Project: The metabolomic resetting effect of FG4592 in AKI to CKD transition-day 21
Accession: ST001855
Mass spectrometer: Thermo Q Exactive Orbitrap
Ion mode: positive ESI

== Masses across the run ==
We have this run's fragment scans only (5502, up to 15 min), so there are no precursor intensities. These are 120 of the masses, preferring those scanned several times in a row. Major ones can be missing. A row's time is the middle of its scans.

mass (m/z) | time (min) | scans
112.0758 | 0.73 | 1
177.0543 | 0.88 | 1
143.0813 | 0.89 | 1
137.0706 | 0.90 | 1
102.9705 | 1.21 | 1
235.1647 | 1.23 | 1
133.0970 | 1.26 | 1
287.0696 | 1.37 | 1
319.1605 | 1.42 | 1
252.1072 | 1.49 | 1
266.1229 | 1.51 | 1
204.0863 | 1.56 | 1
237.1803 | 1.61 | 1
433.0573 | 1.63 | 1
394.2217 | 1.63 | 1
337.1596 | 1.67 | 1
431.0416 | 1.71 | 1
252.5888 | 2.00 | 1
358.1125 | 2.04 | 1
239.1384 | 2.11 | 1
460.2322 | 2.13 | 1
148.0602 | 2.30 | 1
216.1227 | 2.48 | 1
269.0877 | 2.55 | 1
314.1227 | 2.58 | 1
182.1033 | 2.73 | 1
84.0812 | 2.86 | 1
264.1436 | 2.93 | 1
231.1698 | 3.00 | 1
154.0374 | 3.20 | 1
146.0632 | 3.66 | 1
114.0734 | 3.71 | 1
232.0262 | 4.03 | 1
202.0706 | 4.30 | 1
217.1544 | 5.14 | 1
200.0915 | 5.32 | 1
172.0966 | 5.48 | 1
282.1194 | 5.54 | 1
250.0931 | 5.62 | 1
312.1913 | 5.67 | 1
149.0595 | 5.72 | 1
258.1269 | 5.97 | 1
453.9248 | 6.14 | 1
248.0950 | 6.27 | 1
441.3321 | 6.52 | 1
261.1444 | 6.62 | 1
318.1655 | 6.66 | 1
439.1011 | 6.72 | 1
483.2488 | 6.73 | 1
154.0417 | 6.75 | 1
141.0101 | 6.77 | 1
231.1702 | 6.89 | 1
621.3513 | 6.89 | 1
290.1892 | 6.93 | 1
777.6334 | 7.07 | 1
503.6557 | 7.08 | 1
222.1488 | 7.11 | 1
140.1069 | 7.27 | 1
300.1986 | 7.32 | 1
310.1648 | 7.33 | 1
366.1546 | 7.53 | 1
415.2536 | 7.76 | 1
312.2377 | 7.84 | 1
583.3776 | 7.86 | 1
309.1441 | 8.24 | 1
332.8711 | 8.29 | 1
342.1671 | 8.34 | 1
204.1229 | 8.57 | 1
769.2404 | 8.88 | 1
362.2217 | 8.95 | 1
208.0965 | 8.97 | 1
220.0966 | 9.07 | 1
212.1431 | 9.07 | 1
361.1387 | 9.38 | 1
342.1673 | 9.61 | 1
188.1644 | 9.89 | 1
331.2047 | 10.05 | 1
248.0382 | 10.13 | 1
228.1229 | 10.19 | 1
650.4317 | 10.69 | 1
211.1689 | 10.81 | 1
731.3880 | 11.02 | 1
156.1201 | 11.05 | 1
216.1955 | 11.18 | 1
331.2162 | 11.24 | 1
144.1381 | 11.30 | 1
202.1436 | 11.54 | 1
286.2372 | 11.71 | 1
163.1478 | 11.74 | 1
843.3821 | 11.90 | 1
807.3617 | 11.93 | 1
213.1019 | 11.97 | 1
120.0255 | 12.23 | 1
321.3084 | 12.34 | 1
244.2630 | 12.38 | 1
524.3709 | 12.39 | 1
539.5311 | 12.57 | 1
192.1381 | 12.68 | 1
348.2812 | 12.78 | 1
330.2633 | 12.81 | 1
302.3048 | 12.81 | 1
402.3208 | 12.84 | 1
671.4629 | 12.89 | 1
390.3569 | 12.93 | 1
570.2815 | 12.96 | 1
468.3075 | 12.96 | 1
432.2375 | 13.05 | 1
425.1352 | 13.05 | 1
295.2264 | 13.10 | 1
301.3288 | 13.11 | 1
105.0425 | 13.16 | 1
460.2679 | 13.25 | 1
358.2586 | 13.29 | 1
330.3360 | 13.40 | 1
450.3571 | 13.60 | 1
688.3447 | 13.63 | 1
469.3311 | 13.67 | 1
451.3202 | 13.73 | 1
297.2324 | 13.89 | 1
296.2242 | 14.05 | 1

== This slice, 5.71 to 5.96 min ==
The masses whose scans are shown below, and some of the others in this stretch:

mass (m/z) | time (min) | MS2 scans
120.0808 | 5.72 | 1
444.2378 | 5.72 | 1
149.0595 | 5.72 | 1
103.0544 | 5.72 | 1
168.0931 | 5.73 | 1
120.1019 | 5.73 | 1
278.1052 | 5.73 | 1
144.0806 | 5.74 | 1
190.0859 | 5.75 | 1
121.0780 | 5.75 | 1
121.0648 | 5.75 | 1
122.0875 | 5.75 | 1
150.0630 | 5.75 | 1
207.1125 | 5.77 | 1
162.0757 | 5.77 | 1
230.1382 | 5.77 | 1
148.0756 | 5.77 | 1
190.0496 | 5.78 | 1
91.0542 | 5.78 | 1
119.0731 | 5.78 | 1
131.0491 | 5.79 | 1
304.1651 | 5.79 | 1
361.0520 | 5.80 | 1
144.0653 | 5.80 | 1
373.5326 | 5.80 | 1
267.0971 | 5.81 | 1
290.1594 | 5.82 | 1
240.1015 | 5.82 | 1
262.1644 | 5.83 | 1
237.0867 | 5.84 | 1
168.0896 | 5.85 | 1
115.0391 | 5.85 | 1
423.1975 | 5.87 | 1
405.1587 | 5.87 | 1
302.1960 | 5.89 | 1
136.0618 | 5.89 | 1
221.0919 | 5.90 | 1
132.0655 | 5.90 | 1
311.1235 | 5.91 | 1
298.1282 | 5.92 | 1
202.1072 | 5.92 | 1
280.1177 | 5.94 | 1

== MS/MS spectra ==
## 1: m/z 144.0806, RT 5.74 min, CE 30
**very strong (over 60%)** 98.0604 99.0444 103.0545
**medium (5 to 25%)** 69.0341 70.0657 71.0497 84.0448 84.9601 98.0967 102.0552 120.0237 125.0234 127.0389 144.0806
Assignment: Tentative composition C10H10N+. May be an in-source fragment. Some main peaks are unassigned, so the spectrum may be mixed. The spectrum may be mixed.

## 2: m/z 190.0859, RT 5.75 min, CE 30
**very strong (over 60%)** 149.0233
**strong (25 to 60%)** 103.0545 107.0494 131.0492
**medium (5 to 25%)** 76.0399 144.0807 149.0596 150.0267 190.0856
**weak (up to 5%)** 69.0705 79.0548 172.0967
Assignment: The ion is C11H12NO2+. Confidence 0.96. The spectrum may be mixed.
Peak assignments:
69.0705 C5H9+
76.0399 C2H6NO2+
79.0548 C6H7+
103.0545 C8H7+
107.0494 C7H7O+
131.0492 C9H7O+
144.0807 C10H10N+
149.0596 C9H9O2+
190.0856 C11H12NO2+ precursor

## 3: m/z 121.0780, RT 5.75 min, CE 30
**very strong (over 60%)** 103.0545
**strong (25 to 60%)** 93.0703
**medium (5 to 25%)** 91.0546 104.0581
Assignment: Low-mass fragments fit 93.0703 C7H9+, 91.0546 C7H7+. The spectrum may be mixed.

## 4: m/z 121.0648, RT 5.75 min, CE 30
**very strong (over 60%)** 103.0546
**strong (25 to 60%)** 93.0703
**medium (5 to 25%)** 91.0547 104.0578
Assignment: The ion is C8H9O+. Confidence 1.00.
Peak assignments:
91.0547 C7H7+
93.0703 C7H9+
103.0546 C8H7+

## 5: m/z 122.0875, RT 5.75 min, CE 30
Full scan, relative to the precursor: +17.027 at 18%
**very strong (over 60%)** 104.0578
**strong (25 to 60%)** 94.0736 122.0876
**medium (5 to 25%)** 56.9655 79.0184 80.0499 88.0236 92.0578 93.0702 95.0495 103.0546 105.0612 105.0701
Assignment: Unknown.

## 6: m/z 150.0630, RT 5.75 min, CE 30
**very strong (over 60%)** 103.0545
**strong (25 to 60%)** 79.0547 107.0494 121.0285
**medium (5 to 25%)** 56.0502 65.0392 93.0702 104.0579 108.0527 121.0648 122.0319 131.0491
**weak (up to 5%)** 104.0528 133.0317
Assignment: The ion is C9H9O2+. The selected precursor is its M+1 isotope peak. Confidence 0.98. The spectrum may be mixed.

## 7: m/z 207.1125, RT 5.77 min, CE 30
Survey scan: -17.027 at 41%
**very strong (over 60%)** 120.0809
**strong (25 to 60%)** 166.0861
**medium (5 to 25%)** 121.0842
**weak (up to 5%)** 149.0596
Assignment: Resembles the [M+H]+ spectrum of Glycyl-L-phenylalanine (NCC(=O)NC(Cc1ccccc1)C(=O)O, m/z 223.1077); the precursor differs by -O. Formula C11H14N2O2, [M+H]+. Most simply one oxygen fewer (a deoxy form), position undetermined. The formula is firmer than the structure.
Peak assignments:
120.0809 C8H10N+
149.0596 C9H9O2+
166.0861 C9H12NO2+

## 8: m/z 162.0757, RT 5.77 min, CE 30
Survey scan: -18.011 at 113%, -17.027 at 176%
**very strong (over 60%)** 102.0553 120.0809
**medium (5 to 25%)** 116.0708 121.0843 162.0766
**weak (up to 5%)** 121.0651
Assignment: Ion C6H12NO4+, likely [M+H]+ of C6H11NO4; structure open.

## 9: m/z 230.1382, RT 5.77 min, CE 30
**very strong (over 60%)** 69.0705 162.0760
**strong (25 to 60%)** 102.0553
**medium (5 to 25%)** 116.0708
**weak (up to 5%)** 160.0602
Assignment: The ion is C11H20NO4+. Confidence 0.99.
Peak assignments:
69.0705 C5H9+
102.0553 C4H8NO2+
116.0708 C5H10NO2+
160.0602 C6H10NO4+
162.0760 C6H12NO4+

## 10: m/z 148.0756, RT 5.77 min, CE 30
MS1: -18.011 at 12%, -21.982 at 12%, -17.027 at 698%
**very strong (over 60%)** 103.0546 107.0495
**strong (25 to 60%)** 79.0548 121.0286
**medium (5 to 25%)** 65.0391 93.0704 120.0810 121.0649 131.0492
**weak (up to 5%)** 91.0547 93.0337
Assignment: The ion is C9H10NO+. Confidence 1.00.
Peak assignments:
65.0391 C5H5+
79.0548 C6H7+
91.0547 C7H7+
93.0337 C6H5O+
93.0704 C7H9+
103.0546 C8H7+
107.0495 C7H7O+
120.0810 C8H10N+
121.0649 C8H9O+
131.0492 C9H7O+
Chance of each structure for C9H11NO2 [M+H-H2O]+:
0.38 Phenylalanine, NC(Cc1ccccc1)C(=O)O
0.07 3-amino-3-phenylpropionic acid, NC(CC(=O)O)c1ccccc1
0.55 none of these

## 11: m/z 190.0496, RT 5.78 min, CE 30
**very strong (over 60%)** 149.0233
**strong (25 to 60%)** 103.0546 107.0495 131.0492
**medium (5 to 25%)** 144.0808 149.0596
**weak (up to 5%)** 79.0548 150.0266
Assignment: The ion is C10H8NO3+. This ion alone may not settle the call. Confidence 0.96.
Peak assignments:
103.0546 C8H7+
107.0495 C7H7O+
131.0492 C9H7O+
149.0233 C8H5O3+

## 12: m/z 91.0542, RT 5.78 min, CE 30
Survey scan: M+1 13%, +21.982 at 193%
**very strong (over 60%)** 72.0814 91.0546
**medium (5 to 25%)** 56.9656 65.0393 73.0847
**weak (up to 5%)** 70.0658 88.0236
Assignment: The ion is C7H7+. May be an in-source fragment.

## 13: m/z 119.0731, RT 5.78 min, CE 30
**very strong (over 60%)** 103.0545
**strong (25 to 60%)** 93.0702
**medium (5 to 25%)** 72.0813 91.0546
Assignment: Low-mass fragments fit 103.0545 C8H7+, 91.0546 C7H7+. The spectrum may be mixed.

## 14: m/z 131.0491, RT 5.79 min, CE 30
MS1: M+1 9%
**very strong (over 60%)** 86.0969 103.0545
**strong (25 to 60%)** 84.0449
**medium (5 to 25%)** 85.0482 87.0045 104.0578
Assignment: Neutral losses: CO to 103.0545. Low-mass fragments fit 103.0545 C8H7+.

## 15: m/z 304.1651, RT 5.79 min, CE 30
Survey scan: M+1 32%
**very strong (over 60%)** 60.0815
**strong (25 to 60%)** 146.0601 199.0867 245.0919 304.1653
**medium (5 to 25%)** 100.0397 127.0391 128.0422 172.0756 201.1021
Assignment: Tentative composition C16H22N3O3+. Confidence 0.63.
Peak assignments:
60.0815 C3H10N+
100.0397 C4H6NO2+
127.0391 C6H7O3+
146.0601 C9H8NO+
172.0756 C11H10NO+
199.0867 C12H11N2O+
201.1021 C12H13N2O+
245.0919 C13H13N2O3+
304.1653 C16H22N3O3+ precursor

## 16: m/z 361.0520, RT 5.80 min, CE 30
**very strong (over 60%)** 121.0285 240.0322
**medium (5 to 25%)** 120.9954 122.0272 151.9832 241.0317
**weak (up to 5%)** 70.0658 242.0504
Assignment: Ranked ion formulas (unconfirmed): C13H17N2O6S2+ 0.82; C9H15N4NaO8P+ 0.10. If right, neutral C13H16N2O6S2, [M+H]+. Assuming C13H17N2O6S2+: assigned ions: 241.0317 C6H13N2O4S2+, 240.0322 C10H10NO4S+, 151.9832 C3H6NO2S2+, 122.0272 C3H8NO2S+, 121.0285 C7H5O2+, 120.9954 C3H5O3S+, 70.0658 C4H8N+.

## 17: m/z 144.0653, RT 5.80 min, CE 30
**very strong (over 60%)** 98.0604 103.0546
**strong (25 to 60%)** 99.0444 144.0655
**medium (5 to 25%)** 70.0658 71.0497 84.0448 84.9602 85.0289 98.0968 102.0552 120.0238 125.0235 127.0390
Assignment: The ion is C6H10NO3+. Confidence 0.98. The spectrum may be mixed.
Peak assignments:
70.0658 C4H8N+
71.0497 C4H7O+
84.0448 C4H6NO+
85.0289 C4H5O2+
98.0604 C5H8NO+
99.0444 C5H7O2+
102.0552 C4H8NO2+
127.0390 C6H7O3+
144.0655 C6H10NO3+ precursor

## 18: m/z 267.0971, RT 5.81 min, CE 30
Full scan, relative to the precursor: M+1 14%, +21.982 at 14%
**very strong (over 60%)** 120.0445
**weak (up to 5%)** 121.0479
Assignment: Likely Aminobenzoyl-glutamate, Nc1ccc(C(=O)NC(CCC(=O)O)C(=O)O)cc1 (C12H14N2O5, [M+H]+). Confidence 0.80.
Peak assignments:
120.0445 C7H6NO+ from *C(=O)c1ccc(N)cc1
Chance of each structure for C12H14N2O5 [M+H]+:
0.80 Aminobenzoyl-glutamate, Nc1ccc(C(=O)NC(CCC(=O)O)C(=O)O)cc1
0.20 none of these

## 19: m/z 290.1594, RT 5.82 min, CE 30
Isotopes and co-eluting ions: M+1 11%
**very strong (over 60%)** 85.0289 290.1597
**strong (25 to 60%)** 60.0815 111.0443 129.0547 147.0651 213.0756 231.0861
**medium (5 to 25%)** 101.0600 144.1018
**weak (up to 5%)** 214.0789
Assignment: C13H23NO6, seen as [M+H]+: CAR 6:1;O2.
Peak assignments:
60.0815 C3H10N+
85.0289 C4H5O2+
111.0443 C6H7O2+
129.0547 C6H9O3+
144.1018 C7H14NO2+
213.0756 C10H13O5+
231.0861 C10H15O6+
290.1597 C13H24NO6+ precursor

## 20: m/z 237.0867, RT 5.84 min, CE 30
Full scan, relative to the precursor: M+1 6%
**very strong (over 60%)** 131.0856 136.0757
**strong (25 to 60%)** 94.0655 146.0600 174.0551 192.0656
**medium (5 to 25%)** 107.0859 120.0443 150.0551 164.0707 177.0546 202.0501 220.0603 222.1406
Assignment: Formylkynurenine, NC(CC(=O)c1ccccc1NC=O)C(=O)O; C11H12N2O4, [M+H]+. No standard was run. Confidence 0.90.
Peak assignments:
94.0655 C6H8N+
107.0859 C8H11+
120.0443 C7H6NO+ from *c1ccccc1NC=O
131.0856 C10H11+
136.0757 C8H10NO+
146.0600 C9H8NO+
150.0551 C8H8NO2+ from *C(=O)c1ccccc1NC=O
164.0707 C9H10NO2+ from *CC(=O)c1ccccc1NC=O
174.0551 C10H8NO2+
177.0546 C10H9O3+
192.0656 C10H10NO3+
202.0501 C11H8NO3+
220.0603 C11H10NO4+
Chance of each structure for C11H12N2O4 [M+H]+:
0.90 Formylkynurenine, NC(CC(=O)c1ccccc1NC=O)C(=O)O
0.10 none of these

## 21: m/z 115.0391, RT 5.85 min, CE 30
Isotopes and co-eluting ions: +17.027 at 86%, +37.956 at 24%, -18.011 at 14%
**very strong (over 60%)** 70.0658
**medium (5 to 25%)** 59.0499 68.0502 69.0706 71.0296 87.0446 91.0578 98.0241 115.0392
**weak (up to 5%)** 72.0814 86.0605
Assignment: Neutral losses: CO to 87.0446. Low-mass fragments fit 87.0446 C4H7O2+.

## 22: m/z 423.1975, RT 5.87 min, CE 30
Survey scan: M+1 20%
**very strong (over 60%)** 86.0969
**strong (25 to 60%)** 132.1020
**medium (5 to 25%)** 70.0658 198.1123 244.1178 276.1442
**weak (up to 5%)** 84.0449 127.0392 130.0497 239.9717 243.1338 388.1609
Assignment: Ion C17H31N2O10+, likely [M+H]+ of C17H30N2O10; structure open. Confidence 0.93. Class: Carboxylic acids and derivatives.
Peak assignments:
70.0658 C4H8N+
84.0449 C4H6NO+
86.0969 C5H12N+
127.0392 C6H7O3+
130.0497 C5H8NO3+
132.1020 C6H14NO2+
198.1123 C10H16NO3+
243.1338 C11H19N2O4+
244.1178 C11H18NO5+
276.1442 C12H22NO6+
388.1609 C17H26NO9+

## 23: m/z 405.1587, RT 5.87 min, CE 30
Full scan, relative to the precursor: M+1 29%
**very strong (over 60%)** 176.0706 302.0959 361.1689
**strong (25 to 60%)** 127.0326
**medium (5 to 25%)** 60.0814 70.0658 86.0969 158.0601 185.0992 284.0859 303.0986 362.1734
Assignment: Ranked ion formulas (unconfirmed): C19H25N4O4S+ 0.52. If right, neutral C19H24N4O4S, [M+H]+. Assuming C19H25N4O4S+: fragments: 361.1689 C18H25N4O2S+, 302.0959 C15H16N3O2S+, 284.0859 C15H14N3OS+, 185.0992 C10H17OS+, 176.0706 C10H10NO2+, 158.0601 C10H8NO+, 127.0326 C5H7N2S+, 86.0969 C5H12N+, 70.0658 C4H8N+, 60.0814 C3H10N+. Neutral losses: CO2 to 361.1689.

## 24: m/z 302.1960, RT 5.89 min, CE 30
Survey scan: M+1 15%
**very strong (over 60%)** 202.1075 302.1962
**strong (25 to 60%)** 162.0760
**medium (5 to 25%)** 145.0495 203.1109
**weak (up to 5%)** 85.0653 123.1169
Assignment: Likely CC1(C)CC(O)CC(C)(C)N1CCOC(=O)CCC(=O)O (C15H27NO5, [M+H]+). Confidence 0.73.
Peak assignments:
85.0653 C5H9O+
123.1169 C9H15+
145.0495 C6H9O4+ from *CCOC(=O)CCC(=O)O
162.0760 C6H12NO4+
202.1075 C9H16NO4+
302.1962 C15H28NO5+ precursor
Chance of each structure for C15H27NO5 [M+H]+:
0.73 CC1(C)CC(O)CC(C)(C)N1CCOC(=O)CCC(=O)O
0.27 none of these

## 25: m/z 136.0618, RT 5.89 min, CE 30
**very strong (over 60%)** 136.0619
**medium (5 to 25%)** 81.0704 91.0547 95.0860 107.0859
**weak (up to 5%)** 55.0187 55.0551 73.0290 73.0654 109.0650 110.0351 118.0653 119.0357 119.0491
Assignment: Tentative composition C5H6N5+. The spectrum may be mixed.

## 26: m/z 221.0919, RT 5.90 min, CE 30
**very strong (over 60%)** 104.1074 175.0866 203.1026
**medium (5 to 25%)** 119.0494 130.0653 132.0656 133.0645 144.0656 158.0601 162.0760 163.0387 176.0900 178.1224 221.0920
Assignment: Ion C11H13N2O3+, likely [M+H]+ of C11H12N2O3; structure open. Some main peaks are unassigned, so the spectrum may be mixed. The spectrum may be mixed.

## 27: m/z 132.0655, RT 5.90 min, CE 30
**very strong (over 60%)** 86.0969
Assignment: Tentative composition C5H10NO3+. Some main peaks are unassigned, so the spectrum may be mixed. The spectrum may be mixed.

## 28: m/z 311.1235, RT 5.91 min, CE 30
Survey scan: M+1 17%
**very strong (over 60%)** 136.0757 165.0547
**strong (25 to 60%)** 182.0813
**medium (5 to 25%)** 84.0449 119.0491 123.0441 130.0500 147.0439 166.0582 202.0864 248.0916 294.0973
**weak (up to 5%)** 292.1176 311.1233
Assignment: [M+H]+, C14H18N2O6, NC(CCC(O)=NC(Cc1ccc(O)cc1)C(=O)O)C(=O)O, Glutamyltyrosine [level 2].
Peak assignments:
84.0449 C4H6NO+
119.0491 C8H7O+
123.0441 C7H7O2+
130.0500 C5H8NO3+
136.0757 C8H10NO+ tyrosine immonium
147.0439 C9H7O2+
165.0547 C9H9O3+ from *C(Cc1ccc(O)cc1)C(=O)O
182.0813 C9H12NO3+
202.0864 C12H12NO2+
248.0916 C13H14NO4+
294.0973 C14H16NO6+
311.1233 C14H19N2O6+ precursor

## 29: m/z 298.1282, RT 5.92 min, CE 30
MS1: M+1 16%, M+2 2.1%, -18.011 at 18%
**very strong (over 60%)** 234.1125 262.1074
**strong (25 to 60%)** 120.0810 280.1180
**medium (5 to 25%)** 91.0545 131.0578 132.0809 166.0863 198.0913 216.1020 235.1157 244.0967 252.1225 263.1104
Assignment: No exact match. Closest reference: a known compound, O=CC(NC(Cc1ccccc1)C(=O)O)C(O)C(O)C(O)CO ([M+H]+ 328.1391), shifted by -30.0106 (-CH2O). Likely C14H19NO6, observed as [M+H]+. The formula is firmer than the structure.
Peak assignments:
91.0545 C7H7+
120.0810 C8H10N+
132.0809 C9H10N+
166.0863 C9H12NO2+
198.0913 C13H12NO+
216.1020 C13H14NO2+
234.1125 C13H16NO3+
244.0967 C14H14NO3+
252.1225 C13H18NO4+
262.1074 C14H16NO4+
280.1180 C14H18NO5+

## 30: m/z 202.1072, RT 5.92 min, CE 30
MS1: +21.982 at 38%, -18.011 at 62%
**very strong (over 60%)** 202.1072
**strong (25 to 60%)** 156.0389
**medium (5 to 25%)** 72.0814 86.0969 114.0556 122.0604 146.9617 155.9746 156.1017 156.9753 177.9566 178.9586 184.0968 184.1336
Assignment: Tentative composition C9H16NO4+.

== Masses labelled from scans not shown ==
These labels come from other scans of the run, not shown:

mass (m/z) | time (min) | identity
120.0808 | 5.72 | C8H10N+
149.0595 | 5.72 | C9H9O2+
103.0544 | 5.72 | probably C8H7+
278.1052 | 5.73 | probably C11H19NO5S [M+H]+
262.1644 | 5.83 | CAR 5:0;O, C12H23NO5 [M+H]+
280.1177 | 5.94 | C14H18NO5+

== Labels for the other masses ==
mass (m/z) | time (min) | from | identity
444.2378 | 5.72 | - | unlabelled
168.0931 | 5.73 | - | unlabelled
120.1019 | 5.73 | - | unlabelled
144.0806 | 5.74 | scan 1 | tentatively C10H10N+ (the spectrum may be mixed)
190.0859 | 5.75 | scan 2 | C11H12NO2+ (the spectrum may be mixed)
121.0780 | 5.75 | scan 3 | unlabelled
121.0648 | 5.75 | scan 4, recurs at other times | C8H9O+ (perhaps background, or a peak's tail)
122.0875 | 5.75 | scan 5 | unlabelled
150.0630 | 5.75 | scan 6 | perhaps an isotope peak of C9H9O2+
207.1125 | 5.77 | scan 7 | probably C11H14N2O2 [M+H]+
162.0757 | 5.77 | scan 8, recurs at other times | probably C6H11NO4 [M+H]+ (perhaps background, or a peak's tail)
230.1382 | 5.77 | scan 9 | C11H20NO4+
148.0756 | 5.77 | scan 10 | C9H10NO+
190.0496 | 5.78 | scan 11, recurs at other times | probably C10H8NO3+ (perhaps background, or a peak's tail)
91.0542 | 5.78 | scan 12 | probably C7H7+
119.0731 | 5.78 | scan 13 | unlabelled
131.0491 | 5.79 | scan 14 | unlabelled
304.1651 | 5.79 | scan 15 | tentatively C16H22N3O3+
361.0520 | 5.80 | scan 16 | unlabelled
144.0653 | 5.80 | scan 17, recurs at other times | C6H10NO3+ (the spectrum may be mixed) (perhaps background, or a peak's tail)
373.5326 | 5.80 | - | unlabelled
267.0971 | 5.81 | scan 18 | likely Aminobenzoyl-glutamate, C12H14N2O5 [M+H]+
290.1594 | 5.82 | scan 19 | putatively CAR 6:1;O2, C13H23NO6 [M+H]+
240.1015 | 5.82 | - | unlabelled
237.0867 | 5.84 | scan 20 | Formylkynurenine, C11H12N2O4 [M+H]+
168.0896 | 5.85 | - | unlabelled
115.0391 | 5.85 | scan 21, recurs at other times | unlabelled (perhaps background, or a peak's tail)
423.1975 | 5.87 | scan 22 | probably C17H30N2O10 [M+H]+
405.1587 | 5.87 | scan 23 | unlabelled
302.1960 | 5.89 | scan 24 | likely CC1(C)CC(O)CC(C)(C)N1CCOC(=O)CCC(=O)O, C15H27NO5 [M+H]+, usually a lab contaminant
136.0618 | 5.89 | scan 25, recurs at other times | tentatively C5H6N5+ (the spectrum may be mixed) (perhaps background, or a peak's tail)
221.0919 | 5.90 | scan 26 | probably C11H12N2O3 [M+H]+ (the spectrum may be mixed)
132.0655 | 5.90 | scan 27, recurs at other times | tentatively C5H10NO3+ (the spectrum may be mixed) (perhaps background, or a peak's tail)
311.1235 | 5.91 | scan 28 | putatively Glutamyltyrosine, C14H18N2O6 [M+H]+
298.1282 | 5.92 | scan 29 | probably C14H19NO6 [M+H]+
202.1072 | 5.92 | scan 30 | tentatively C9H16NO4+